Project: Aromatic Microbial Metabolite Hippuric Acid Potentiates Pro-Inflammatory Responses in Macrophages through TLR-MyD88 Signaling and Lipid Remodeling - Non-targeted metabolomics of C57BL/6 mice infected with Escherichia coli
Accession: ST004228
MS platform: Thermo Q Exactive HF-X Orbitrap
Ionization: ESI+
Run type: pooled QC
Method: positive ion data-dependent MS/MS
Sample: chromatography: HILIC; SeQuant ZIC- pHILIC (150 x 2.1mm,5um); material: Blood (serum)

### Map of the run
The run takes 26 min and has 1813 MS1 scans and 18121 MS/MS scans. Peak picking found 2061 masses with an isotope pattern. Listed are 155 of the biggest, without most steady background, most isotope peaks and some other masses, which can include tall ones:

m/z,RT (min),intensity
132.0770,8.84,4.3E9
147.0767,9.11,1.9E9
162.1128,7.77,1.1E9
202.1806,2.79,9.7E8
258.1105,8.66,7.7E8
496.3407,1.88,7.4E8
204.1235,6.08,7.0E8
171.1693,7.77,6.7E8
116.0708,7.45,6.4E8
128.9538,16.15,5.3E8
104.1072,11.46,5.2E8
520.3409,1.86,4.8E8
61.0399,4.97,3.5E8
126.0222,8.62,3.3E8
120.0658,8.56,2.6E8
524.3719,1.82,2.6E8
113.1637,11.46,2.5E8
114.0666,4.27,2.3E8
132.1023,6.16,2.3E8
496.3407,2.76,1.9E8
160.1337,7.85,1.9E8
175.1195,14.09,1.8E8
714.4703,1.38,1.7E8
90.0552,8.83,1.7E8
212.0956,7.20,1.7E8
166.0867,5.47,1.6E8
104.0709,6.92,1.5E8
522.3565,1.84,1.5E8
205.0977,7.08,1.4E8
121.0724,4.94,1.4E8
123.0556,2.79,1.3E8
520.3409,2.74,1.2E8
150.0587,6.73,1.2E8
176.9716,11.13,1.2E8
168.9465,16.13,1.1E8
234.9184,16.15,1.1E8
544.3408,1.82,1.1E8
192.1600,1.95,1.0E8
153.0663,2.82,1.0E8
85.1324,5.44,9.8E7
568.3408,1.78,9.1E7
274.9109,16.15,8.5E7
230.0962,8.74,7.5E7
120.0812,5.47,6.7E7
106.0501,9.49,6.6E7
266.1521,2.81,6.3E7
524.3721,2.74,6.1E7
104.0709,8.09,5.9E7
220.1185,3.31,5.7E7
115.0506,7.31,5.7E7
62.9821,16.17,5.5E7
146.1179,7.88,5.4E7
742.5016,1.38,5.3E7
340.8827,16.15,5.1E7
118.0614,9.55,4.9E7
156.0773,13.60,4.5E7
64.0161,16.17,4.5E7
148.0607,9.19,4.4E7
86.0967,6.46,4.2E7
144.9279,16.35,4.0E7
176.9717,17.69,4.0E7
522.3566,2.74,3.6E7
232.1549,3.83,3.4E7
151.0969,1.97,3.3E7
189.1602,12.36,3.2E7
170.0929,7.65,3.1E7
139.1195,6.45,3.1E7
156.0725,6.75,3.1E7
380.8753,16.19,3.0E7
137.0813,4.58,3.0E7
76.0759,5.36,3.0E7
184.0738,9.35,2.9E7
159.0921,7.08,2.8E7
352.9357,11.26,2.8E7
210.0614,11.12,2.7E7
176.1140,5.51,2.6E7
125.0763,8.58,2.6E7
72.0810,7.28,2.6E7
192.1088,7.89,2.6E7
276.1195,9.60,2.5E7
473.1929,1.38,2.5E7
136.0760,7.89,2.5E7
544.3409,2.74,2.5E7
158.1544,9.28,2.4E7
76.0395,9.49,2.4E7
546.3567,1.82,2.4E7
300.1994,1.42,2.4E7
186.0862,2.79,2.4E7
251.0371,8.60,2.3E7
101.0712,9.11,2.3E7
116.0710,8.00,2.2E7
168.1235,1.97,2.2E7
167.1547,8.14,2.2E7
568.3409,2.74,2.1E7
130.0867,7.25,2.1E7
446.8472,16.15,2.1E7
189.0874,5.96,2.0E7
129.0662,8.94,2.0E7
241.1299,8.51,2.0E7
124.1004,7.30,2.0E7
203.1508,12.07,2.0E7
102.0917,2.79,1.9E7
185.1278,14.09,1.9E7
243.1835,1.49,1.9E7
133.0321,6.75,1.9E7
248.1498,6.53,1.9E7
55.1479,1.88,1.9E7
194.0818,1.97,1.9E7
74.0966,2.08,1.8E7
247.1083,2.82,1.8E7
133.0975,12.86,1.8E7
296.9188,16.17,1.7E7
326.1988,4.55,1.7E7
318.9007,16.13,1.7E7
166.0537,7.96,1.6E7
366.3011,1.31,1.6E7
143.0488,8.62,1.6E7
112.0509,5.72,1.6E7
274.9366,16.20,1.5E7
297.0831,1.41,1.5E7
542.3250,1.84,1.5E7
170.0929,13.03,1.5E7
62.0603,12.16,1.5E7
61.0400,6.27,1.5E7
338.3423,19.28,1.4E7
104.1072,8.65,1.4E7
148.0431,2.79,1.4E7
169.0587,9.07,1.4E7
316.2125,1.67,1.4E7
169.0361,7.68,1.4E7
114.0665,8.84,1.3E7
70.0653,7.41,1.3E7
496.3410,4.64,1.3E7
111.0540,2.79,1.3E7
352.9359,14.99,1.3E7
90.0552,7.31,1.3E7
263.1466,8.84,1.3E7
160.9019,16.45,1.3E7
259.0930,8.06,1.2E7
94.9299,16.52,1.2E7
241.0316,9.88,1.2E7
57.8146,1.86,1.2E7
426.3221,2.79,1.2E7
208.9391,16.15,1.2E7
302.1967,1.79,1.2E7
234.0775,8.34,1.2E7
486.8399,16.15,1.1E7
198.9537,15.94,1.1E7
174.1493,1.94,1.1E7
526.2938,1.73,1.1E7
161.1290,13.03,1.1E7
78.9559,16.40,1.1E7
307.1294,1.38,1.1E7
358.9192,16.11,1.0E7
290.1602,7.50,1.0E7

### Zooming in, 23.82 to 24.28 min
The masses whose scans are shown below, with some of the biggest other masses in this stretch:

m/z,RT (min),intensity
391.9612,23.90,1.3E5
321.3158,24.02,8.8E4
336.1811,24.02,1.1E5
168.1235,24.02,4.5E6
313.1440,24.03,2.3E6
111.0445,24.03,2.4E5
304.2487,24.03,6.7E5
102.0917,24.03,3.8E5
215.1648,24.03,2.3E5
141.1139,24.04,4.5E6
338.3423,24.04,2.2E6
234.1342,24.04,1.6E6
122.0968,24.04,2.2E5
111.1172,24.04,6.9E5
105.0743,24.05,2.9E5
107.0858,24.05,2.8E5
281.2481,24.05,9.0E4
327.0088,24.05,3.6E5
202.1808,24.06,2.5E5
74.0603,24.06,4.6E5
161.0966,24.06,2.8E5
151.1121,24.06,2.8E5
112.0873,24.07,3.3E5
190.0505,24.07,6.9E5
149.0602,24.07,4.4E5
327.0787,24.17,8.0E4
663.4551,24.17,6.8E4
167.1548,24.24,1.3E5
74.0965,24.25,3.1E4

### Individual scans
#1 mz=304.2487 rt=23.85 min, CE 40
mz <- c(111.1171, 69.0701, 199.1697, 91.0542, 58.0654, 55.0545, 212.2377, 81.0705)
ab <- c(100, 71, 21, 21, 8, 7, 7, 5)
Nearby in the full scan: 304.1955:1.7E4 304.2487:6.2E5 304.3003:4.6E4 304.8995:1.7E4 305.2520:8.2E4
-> The ion is C16H34NO4+. Class: Carboxylic acids and derivatives.
Peak assignments: 55.0545 C4H7+; 69.0701 C5H9+; 81.0705 C6H9+; 91.0542 C7H7+; 111.1171 C8H15+; 199.1697 C12H23O2+; 212.2377 C14H30N+

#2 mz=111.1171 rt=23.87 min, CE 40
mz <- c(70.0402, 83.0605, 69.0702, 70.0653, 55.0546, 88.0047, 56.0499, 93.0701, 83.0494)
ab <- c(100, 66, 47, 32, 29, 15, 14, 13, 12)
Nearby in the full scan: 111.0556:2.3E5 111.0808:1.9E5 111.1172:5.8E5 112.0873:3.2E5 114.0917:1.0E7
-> Neutral losses: C3H6 to 69.0702. Low-mass fragments fit 69.0702 C5H9+, 55.0546 C4H7+. No confident formula. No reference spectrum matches. The spectrum may be mixed.

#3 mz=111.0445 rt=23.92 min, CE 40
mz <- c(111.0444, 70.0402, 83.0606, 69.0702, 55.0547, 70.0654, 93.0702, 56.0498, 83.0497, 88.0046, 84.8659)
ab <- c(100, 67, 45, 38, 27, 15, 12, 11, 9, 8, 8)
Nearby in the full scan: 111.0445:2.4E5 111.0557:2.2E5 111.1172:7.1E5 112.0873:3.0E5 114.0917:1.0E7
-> Low-mass fragments fit 83.0497 C5H7O+, 70.0402 C2H4N3+, 55.0547 C4H7+. No confident formula. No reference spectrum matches. The spectrum may be mixed.

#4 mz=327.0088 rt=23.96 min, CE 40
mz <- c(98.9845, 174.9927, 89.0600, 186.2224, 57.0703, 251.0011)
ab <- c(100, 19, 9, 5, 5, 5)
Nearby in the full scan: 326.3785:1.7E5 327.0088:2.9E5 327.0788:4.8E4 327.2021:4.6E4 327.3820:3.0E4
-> The ion is C9H19Cl3O4P+. Class: Organic phosphoric acids and derivatives.
Peak assignments: 57.0703 C4H9+
Candidates for C9H18Cl3O4P [M+H]+, with the chance of each: Tris(1-chloro-2-propyl)phosphate, CC(CCl)OP(=O)(OC(C)CCl)OC(C)CCl (0.28); bis(1-chloropropan-2-yl) 2-chloropropyl phosphate, CC(Cl)COP(=O)(OC(C)CCl)OC(C)CCl (0.05); Tris(2-chloropropyl) phosphate, CC(Cl)COP(=O)(OCC(C)Cl)OCC(C)Cl (0.04); something else (0.63)

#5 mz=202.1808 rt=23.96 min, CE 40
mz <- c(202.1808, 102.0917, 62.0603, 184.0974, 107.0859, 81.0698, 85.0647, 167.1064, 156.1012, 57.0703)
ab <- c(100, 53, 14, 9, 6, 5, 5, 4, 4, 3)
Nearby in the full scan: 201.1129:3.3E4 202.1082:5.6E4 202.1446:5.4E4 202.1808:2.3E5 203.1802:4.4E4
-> Level 3: C11H23NO2 | [M+H]+ | 4-Hydroxy-1-(2-hydroxyethyl)-2,2,6,6-tetramethylpiperidine or isomer | C1(O)CC(C)(C)N(CCO)C(C)(C)C1.
Peak assignments: 57.0703 C4H9+; 62.0603 C2H8NO+; 81.0698 C6H9+; 85.0647 C5H9O+; 102.0917 C5H12NO+; 202.1808 C11H24NO2+ (precursor)

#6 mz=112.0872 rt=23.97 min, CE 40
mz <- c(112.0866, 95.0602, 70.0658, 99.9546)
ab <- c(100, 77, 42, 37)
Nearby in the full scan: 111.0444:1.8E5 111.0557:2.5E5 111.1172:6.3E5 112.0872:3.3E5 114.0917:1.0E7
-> Ion C5H10N3+, likely [M+H]+ of C5H9N3; structure open.
Peak assignments: 70.0658 C4H8N+; 95.0602 C5H7N2+; 112.0866 C5H10N3+ (precursor)
Candidates for C5H9N3 [M+H]+, with the chance of each: Betazole, NCCc1ccn[nH]1 (0.22); something else (0.78)

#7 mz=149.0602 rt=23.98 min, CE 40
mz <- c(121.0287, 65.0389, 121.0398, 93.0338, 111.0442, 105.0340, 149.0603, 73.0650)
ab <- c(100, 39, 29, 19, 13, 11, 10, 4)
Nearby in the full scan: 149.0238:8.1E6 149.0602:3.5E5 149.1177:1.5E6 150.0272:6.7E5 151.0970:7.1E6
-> The ion is C9H9O2+.
Peak assignments: 65.0389 C5H5+; 93.0338 C6H5O+; 105.0340 C7H5O+; 111.0442 C6H7O2+; 121.0287 C7H5O2+; 149.0603 C9H9O2+ (precursor)
Candidates for C9H10O3 [M+H-H2O]+, with the chance of each: Ethyl salicylate, CCOC(=O)c1ccccc1O (0.11); 2-Ethoxybenzoic acid, CCOc1ccccc1C(=O)O (0.03); something else (0.86)

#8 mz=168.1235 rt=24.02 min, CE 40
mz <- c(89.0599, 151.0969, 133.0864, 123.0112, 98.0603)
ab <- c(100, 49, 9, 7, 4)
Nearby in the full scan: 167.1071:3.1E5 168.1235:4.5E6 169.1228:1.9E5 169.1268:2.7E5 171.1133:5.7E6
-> Tentatively Triethylene glycol, OCCOCCOCCO or a related isomer (C6H14O4, [M+NH4]+). Class: Organooxygen compounds.
Peak assignments: 89.0599 C4H9O2+; 133.0864 C6H13O3+; 151.0969 C6H15O4+
Candidates for C6H14O4 [M+NH4]+, with the chance of each: Triethylene glycol, OCCOCCOCCO (0.49); something else (0.51)

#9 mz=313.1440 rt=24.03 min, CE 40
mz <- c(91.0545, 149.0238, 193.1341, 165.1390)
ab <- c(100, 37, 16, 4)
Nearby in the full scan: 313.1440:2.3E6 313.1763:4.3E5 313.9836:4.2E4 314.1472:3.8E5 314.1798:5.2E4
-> Tentative composition C19H21O4+. Another ion of the same compound would help confirm this.
Peak assignments: 91.0545 C7H7+; 149.0238 C8H5O3+

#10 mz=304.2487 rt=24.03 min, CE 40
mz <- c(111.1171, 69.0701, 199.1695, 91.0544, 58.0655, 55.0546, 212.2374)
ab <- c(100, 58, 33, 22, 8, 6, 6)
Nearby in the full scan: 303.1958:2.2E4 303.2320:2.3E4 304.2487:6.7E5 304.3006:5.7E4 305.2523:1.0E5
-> The ion is C16H34NO4+. Class: Carboxylic acids and derivatives.
Peak assignments: 55.0546 C4H7+; 69.0701 C5H9+; 91.0544 C7H7+; 111.1171 C8H15+; 199.1695 C12H23O2+; 212.2374 C14H30N+

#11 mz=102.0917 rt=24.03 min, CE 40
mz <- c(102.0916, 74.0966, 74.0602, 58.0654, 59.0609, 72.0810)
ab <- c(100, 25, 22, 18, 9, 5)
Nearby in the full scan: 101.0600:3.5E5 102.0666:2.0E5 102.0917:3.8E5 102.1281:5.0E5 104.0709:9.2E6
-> The ion is C5H12NO+.
Peak assignments: 58.0654 C3H8N+; 72.0810 C4H10N+; 74.0602 C3H8NO+; 74.0966 C4H12N+; 102.0916 C5H12NO+ (precursor)

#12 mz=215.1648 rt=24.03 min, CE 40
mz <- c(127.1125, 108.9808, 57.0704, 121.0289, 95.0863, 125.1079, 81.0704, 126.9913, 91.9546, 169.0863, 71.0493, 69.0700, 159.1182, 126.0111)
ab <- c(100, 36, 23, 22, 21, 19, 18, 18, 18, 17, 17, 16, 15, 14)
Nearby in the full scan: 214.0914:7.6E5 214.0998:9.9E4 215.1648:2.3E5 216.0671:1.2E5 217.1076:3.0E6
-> Ion C12H23O3+, likely [M+H]+ of C12H22O3; structure open. The spectrum may be mixed.
Peak assignments: 57.0704 C4H9+; 69.0700 C5H9+; 71.0493 C4H7O+; 81.0704 C6H9+; 95.0863 C7H11+; 127.1125 C8H15O+
Candidates for C12H22O3 [M+H]+, with the chance of each: CCCCCCCC(=O)OCC=CCO (in silico) (0.11); something else (0.89)

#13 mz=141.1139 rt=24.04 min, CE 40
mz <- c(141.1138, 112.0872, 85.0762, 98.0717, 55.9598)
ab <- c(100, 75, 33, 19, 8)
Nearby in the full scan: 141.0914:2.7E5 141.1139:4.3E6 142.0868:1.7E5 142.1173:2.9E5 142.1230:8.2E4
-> Likely Methenamine, C1N2CN3CN1CN(C2)C3 or a close isomer (C6H12N4, [M+H]+).
Peak assignments: 85.0762 C4H9N2+; 98.0717 C4H8N3+; 112.0872 C5H10N3+; 141.1138 C6H13N4+ (precursor)
Candidates for C6H12N4 [M+H]+, with the chance of each: Methenamine, C1N2CN3CN1CN(C2)C3 (0.40); 1,3,5-triazatricyclo[3.3.1.03,7]nonan-7-amine, NC12CN3CN(CN1C3)C2 (0.03); 1,2,3,4,5,6,7,8-octahydropyrazino[2,3-b]pyrazine, C1CNC2=C(N1)NCCN2 (0.03); something else (0.54)

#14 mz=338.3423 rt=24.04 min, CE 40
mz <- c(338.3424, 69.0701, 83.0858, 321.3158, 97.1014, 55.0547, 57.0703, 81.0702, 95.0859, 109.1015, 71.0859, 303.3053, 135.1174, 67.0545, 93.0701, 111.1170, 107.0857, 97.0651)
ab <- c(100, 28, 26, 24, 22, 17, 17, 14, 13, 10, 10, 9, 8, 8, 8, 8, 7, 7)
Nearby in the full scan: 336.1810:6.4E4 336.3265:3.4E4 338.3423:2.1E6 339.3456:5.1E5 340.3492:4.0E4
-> Ion C22H44NO+, likely [M+H]+ of C22H43NO; structure open. Class: Fatty Acyls.
Peak assignments: 55.0547 C4H7+; 57.0703 C4H9+; 67.0545 C5H7+; 69.0701 C5H9+; 71.0859 C5H11+; 81.0702 C6H9+; 83.0858 C6H11+; 93.0701 C7H9+; 95.0859 C7H11+; 97.0651 C6H9O+; 97.1014 C7H13+; 107.0857 C8H11+; 109.1015 C8H13+; 111.1170 C8H15+; 135.1174 C10H15+; 303.3053 C22H39+; 321.3158 C22H41O+; 338.3424 C22H44NO+ (precursor)

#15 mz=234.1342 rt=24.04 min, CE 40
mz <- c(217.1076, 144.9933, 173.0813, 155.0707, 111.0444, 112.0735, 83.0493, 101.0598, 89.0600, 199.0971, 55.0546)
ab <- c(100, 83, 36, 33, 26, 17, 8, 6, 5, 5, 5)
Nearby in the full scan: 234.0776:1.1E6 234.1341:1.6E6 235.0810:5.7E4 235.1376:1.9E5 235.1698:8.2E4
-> Likely Lactone G (AA-DEG), O=C1CCCCC(=O)OCCOCCO1 or a close isomer (C10H16O5, [M+NH4]+).
Peak assignments: 55.0546 C4H7+; 83.0493 C5H7O+; 89.0600 C4H9O2+; 101.0598 C5H9O2+; 111.0444 C6H7O2+; 155.0707 C8H11O3+; 173.0813 C8H13O4+; 199.0971 C10H15O4+; 217.1076 C10H17O5+
Candidates for C10H16O5 [M+NH4]+, with the chance of each: Lactone G (AA-DEG), O=C1CCCCC(=O)OCCOCCO1 (0.39); 9,10-dimethyl-1,4,7-trioxacycloundecane-8,11-dione, CC1C(=O)OCCOCCOC(=O)C1C (0.03); something else (0.58)

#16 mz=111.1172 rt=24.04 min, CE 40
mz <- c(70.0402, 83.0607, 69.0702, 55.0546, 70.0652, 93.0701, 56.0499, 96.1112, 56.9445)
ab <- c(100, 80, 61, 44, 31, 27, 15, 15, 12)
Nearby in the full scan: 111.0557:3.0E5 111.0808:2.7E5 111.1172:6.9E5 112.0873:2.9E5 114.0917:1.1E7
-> Neutral losses: C3H6 to 69.0702, C4H8 to 55.0546. Low-mass fragments fit 69.0702 C5H9+, 55.0546 C4H7+. No confident formula. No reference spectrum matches. The spectrum may be mixed.

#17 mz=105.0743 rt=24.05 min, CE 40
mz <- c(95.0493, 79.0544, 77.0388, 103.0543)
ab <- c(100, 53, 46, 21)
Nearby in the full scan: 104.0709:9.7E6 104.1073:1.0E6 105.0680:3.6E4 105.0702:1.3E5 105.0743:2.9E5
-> Tentative composition C4H10NO2+. The selected precursor is its M+1 isotope peak. The spectrum may be mixed.

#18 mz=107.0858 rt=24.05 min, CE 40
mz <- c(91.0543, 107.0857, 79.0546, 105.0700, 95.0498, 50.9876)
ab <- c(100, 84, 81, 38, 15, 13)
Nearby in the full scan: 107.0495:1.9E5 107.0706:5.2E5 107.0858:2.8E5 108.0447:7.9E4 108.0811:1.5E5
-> The ion is C8H11+.
Peak assignments: 79.0546 C6H7+; 91.0543 C7H7+; 107.0857 C8H11+ (precursor)
Candidates for C8H12O [M+H-H2O]+, with the chance of each: 2,5-dimethylcyclohexa-2,4-dien-1-ol, CC1=CC=C(C)C(O)C1 (0.07); 1,5-dimethylcyclohexa-2,4-dien-1-ol, CC1=CC=CC(C)(O)C1 (0.06); 1,4-dimethylcyclohexa-2,4-dien-1-ol, CC1=CCC(C)(O)C=C1 (0.05); something else (0.82)

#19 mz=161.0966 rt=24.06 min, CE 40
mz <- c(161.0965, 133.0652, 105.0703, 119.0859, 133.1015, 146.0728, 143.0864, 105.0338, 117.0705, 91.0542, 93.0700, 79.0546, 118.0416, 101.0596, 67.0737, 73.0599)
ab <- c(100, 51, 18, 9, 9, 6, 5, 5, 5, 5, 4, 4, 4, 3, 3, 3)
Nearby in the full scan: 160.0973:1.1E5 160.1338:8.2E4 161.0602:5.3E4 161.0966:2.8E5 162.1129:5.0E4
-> The ion is C11H13O+.
Peak assignments: 79.0546 C6H7+; 91.0542 C7H7+; 93.0700 C7H9+; 105.0338 C7H5O+; 105.0703 C8H9+; 117.0705 C9H9+; 119.0859 C9H11+; 133.0652 C9H9O+; 133.1015 C10H13+; 143.0864 C11H11+; 146.0728 C10H10O+•; 161.0965 C11H13O+ (precursor)

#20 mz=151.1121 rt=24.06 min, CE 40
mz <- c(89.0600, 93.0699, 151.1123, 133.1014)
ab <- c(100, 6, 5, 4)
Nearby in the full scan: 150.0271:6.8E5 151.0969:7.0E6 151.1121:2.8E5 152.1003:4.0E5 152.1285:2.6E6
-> The ion is C10H15O+. Some main peaks are unassigned, so the spectrum may be mixed. The spectrum may be mixed.

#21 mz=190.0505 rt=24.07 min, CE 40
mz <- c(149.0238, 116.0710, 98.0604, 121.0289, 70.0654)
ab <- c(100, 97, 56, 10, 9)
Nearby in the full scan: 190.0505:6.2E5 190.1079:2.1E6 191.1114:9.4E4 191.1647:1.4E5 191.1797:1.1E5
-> Tentative composition C10H8NO3+. The spectrum may be mixed.

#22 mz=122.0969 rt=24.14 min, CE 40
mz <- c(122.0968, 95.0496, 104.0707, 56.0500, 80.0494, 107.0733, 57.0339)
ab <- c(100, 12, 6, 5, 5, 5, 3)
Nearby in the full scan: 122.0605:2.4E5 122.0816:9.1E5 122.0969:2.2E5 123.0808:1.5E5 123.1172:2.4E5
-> Tentative composition C8H12N+. This scan alone may not settle the call. The spectrum may be mixed.

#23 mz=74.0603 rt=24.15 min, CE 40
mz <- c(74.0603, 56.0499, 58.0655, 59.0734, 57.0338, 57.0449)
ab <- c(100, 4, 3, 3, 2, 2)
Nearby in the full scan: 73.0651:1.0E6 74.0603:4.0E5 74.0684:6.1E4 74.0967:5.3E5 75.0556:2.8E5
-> Ion C3H8NO+, likely [M+H]+ of C3H7NO; structure open. The spectrum may be mixed.

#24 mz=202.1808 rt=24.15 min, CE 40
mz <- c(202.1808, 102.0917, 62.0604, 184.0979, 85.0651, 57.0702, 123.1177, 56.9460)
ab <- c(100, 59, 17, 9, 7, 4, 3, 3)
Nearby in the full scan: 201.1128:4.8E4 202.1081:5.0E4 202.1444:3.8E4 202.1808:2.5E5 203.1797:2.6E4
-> Tentatively 4-Hydroxy-1-(2-hydroxyethyl)-2,2,6,6-tetramethylpiperidine, CC1(C)CC(O)CC(C)(C)N1CCO or a related isomer (C11H23NO2, [M+H]+). Class: Piperidines.
Peak assignments: 57.0702 C4H9+; 62.0604 C2H8NO+; 85.0651 C5H9O+; 102.0917 C5H12NO+; 123.1177 C9H15+; 202.1808 C11H24NO2+ (precursor)
Candidates for C11H23NO2 [M+H]+, with the chance of each: 4-Hydroxy-1-(2-hydroxyethyl)-2,2,6,6-tetramethylpiperidine, CC1(C)CC(O)CC(C)(C)N1CCO (0.39); 1-(2-hydroxyethyl)-2,2,5,6-tetramethylpiperidin-4-ol, CC1C(O)CC(C)(C)N(CCO)C1C (0.04); 1-(2-hydroxyethyl)-2,2,5,5-tetramethylpiperidin-4-ol, CC1(C)CN(CCO)C(C)(C)CC1O (0.04); something else (0.53)

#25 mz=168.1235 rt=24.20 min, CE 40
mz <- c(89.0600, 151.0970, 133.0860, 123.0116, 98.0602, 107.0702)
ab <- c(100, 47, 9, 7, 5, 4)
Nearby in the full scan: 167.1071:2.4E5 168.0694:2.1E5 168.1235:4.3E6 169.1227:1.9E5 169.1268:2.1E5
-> Tentatively Triethylene glycol, OCCOCCOCCO or a related isomer (C6H14O4, [M+NH4]+).
Peak assignments: 89.0600 C4H9O2+; 107.0702 C4H11O3+; 133.0860 C6H13O3+; 151.0970 C6H15O4+
Candidates for C6H14O4 [M+NH4]+, with the chance of each: Triethylene glycol, OCCOCCOCCO (0.49); something else (0.51)

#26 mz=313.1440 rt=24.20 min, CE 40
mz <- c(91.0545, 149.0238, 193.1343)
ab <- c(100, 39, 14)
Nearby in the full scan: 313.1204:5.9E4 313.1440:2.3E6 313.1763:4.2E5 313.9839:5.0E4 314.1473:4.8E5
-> Likely Benzyl butyl phthalate, CCCCOC(=O)c1ccccc1C(=O)OCc1ccccc1 or a close isomer (C19H20O4, [M+H]+). Class: Benzene and substituted derivatives.
Peak assignments: 91.0545 C7H7+; 149.0238 C8H5O3+

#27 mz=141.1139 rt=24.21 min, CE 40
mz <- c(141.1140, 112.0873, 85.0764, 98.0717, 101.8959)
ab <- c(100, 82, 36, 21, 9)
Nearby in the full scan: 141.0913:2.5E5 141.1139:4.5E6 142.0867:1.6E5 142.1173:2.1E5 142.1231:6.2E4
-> Likely Methenamine, C1N2CN3CN1CN(C2)C3 or a close isomer (C6H12N4, [M+H]+).
Peak assignments: 85.0764 C4H9N2+; 98.0717 C4H8N3+; 112.0873 C5H10N3+; 141.1140 C6H13N4+ (precursor)
Candidates for C6H12N4 [M+H]+, with the chance of each: Methenamine, C1N2CN3CN1CN(C2)C3 (0.40); 1,3,5-triazatricyclo[3.3.1.03,7]nonan-7-amine, NC12CN3CN(CN1C3)C2 (0.03); 1,2,3,4,5,6,7,8-octahydropyrazino[2,3-b]pyrazine, C1CNC2=C(N1)NCCN2 (0.03); something else (0.54)

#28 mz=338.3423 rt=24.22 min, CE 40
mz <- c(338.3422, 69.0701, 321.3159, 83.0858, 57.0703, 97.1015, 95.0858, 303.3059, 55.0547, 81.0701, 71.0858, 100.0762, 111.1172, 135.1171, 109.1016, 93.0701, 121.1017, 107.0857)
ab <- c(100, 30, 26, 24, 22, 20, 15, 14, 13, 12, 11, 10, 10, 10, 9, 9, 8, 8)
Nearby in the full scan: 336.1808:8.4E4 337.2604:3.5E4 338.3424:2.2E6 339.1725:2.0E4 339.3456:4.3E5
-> Ion C22H44NO+, likely [M+H]+ of C22H43NO; structure open. Class: Fatty Acyls.
Peak assignments: 55.0547 C4H7+; 57.0703 C4H9+; 69.0701 C5H9+; 71.0858 C5H11+; 81.0701 C6H9+; 83.0858 C6H11+; 93.0701 C7H9+; 95.0858 C7H11+; 97.1015 C7H13+; 100.0762 C5H10NO+; 107.0857 C8H11+; 109.1016 C8H13+; 111.1172 C8H15+; 121.1017 C9H13+; 135.1171 C10H15+; 303.3059 C22H39+; 321.3159 C22H41O+; 338.3422 C22H44NO+ (precursor)

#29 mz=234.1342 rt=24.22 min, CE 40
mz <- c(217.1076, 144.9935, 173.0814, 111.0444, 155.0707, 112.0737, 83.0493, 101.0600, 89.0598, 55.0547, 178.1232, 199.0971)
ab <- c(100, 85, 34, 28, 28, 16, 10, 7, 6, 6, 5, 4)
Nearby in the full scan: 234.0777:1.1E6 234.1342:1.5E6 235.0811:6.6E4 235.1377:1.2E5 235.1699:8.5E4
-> Likely Lactone G (AA-DEG), O=C1CCCCC(=O)OCCOCCO1 or a close isomer (C10H16O5, [M+NH4]+).
Peak assignments: 55.0547 C4H7+; 83.0493 C5H7O+; 89.0598 C4H9O2+; 101.0600 C5H9O2+; 111.0444 C6H7O2+; 155.0707 C8H11O3+; 173.0814 C8H13O4+; 199.0971 C10H15O4+; 217.1076 C10H17O5+
Candidates for C10H16O5 [M+NH4]+, with the chance of each: Lactone G (AA-DEG), O=C1CCCCC(=O)OCCOCCO1 (0.39); 9,10-dimethyl-1,4,7-trioxacycloundecane-8,11-dione, CC1C(=O)OCCOCCOC(=O)C1C (0.03); something else (0.58)

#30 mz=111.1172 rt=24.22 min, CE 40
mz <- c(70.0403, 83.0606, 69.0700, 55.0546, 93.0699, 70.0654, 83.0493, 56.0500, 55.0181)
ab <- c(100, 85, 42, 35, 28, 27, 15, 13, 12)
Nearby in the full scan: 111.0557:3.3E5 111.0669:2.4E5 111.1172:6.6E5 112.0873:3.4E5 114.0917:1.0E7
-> Neutral losses: C3H6 to 69.0700, C4H8 to 55.0546. Low-mass fragments fit 69.0700 C5H9+, 55.0546 C4H7+. No confident formula. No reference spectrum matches. The spectrum may be mixed.

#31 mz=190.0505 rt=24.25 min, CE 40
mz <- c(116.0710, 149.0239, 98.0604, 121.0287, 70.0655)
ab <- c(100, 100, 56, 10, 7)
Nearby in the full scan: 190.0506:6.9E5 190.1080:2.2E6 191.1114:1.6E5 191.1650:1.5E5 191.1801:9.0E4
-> Tentative composition C10H8NO3+. The spectrum may be mixed.

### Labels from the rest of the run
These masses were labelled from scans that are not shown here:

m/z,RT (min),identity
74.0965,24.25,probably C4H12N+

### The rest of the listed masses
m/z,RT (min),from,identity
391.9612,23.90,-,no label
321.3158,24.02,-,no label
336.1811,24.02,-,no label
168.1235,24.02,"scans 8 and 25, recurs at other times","tentatively Triethylene glycol or an isomer, C6H14O4 [M+NH4]+, usually a lab contaminant (perhaps background, or a peak's tail)"
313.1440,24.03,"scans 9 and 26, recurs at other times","likely Benzyl butyl phthalate or an isomer, C19H20O4 [M+H]+, usually a lab contaminant (perhaps background, or a peak's tail)"
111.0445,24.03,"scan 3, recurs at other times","no label (perhaps background, or a peak's tail)"
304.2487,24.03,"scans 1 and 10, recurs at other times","C16H34NO4+ (perhaps background, or a peak's tail)"
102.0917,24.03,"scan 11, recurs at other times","C5H12NO+ (perhaps background, or a peak's tail)"
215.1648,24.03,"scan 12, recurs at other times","probably C12H22O3 [M+H]+ (the spectrum may be mixed) (perhaps background, or a peak's tail)"
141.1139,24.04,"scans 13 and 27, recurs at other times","likely Methenamine or an isomer, C6H12N4 [M+H]+, usually a lab contaminant (perhaps background, or a peak's tail)"
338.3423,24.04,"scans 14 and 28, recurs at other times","probably C22H43NO [M+H]+ (perhaps background, or a peak's tail)"
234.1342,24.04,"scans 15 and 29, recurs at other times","likely Lactone G (AA-DEG) or an isomer, C10H16O5 [M+NH4]+, usually a lab contaminant (perhaps background, or a peak's tail)"
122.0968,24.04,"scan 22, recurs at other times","tentatively C8H12N+ (the spectrum may be mixed) (perhaps background, or a peak's tail)"
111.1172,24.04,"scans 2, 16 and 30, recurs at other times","no label (perhaps background, or a peak's tail)"
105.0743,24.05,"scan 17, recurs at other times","perhaps an isotope peak of C4H10NO2+ (perhaps background, or a peak's tail)"
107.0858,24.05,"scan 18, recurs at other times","C8H11+ (perhaps background, or a peak's tail)"
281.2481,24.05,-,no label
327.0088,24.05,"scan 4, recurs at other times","C9H19Cl3O4P+ (perhaps background, or a peak's tail)"
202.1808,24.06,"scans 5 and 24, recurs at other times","tentatively 4-Hydroxy-1-(2-hydroxyethyl)-2,2,6,6-tetramethylpiperidine or an isomer, C11H23NO2 [M+H]+, usually a lab contaminant (perhaps background, or a peak's tail)"
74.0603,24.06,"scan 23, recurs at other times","probably C3H7NO [M+H]+ (the spectrum may be mixed) (perhaps background, or a peak's tail)"
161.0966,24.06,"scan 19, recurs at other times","C11H13O+ (perhaps background, or a peak's tail)"
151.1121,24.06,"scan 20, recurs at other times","probably C10H15O+ (the spectrum may be mixed) (perhaps background, or a peak's tail)"
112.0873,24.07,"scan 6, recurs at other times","probably C5H9N3 [M+H]+ (perhaps background, or a peak's tail)"
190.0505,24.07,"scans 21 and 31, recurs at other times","tentatively C10H8NO3+ (the spectrum may be mixed) (perhaps background, or a peak's tail)"
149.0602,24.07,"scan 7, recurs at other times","C9H9O2+ (perhaps background, or a peak's tail)"
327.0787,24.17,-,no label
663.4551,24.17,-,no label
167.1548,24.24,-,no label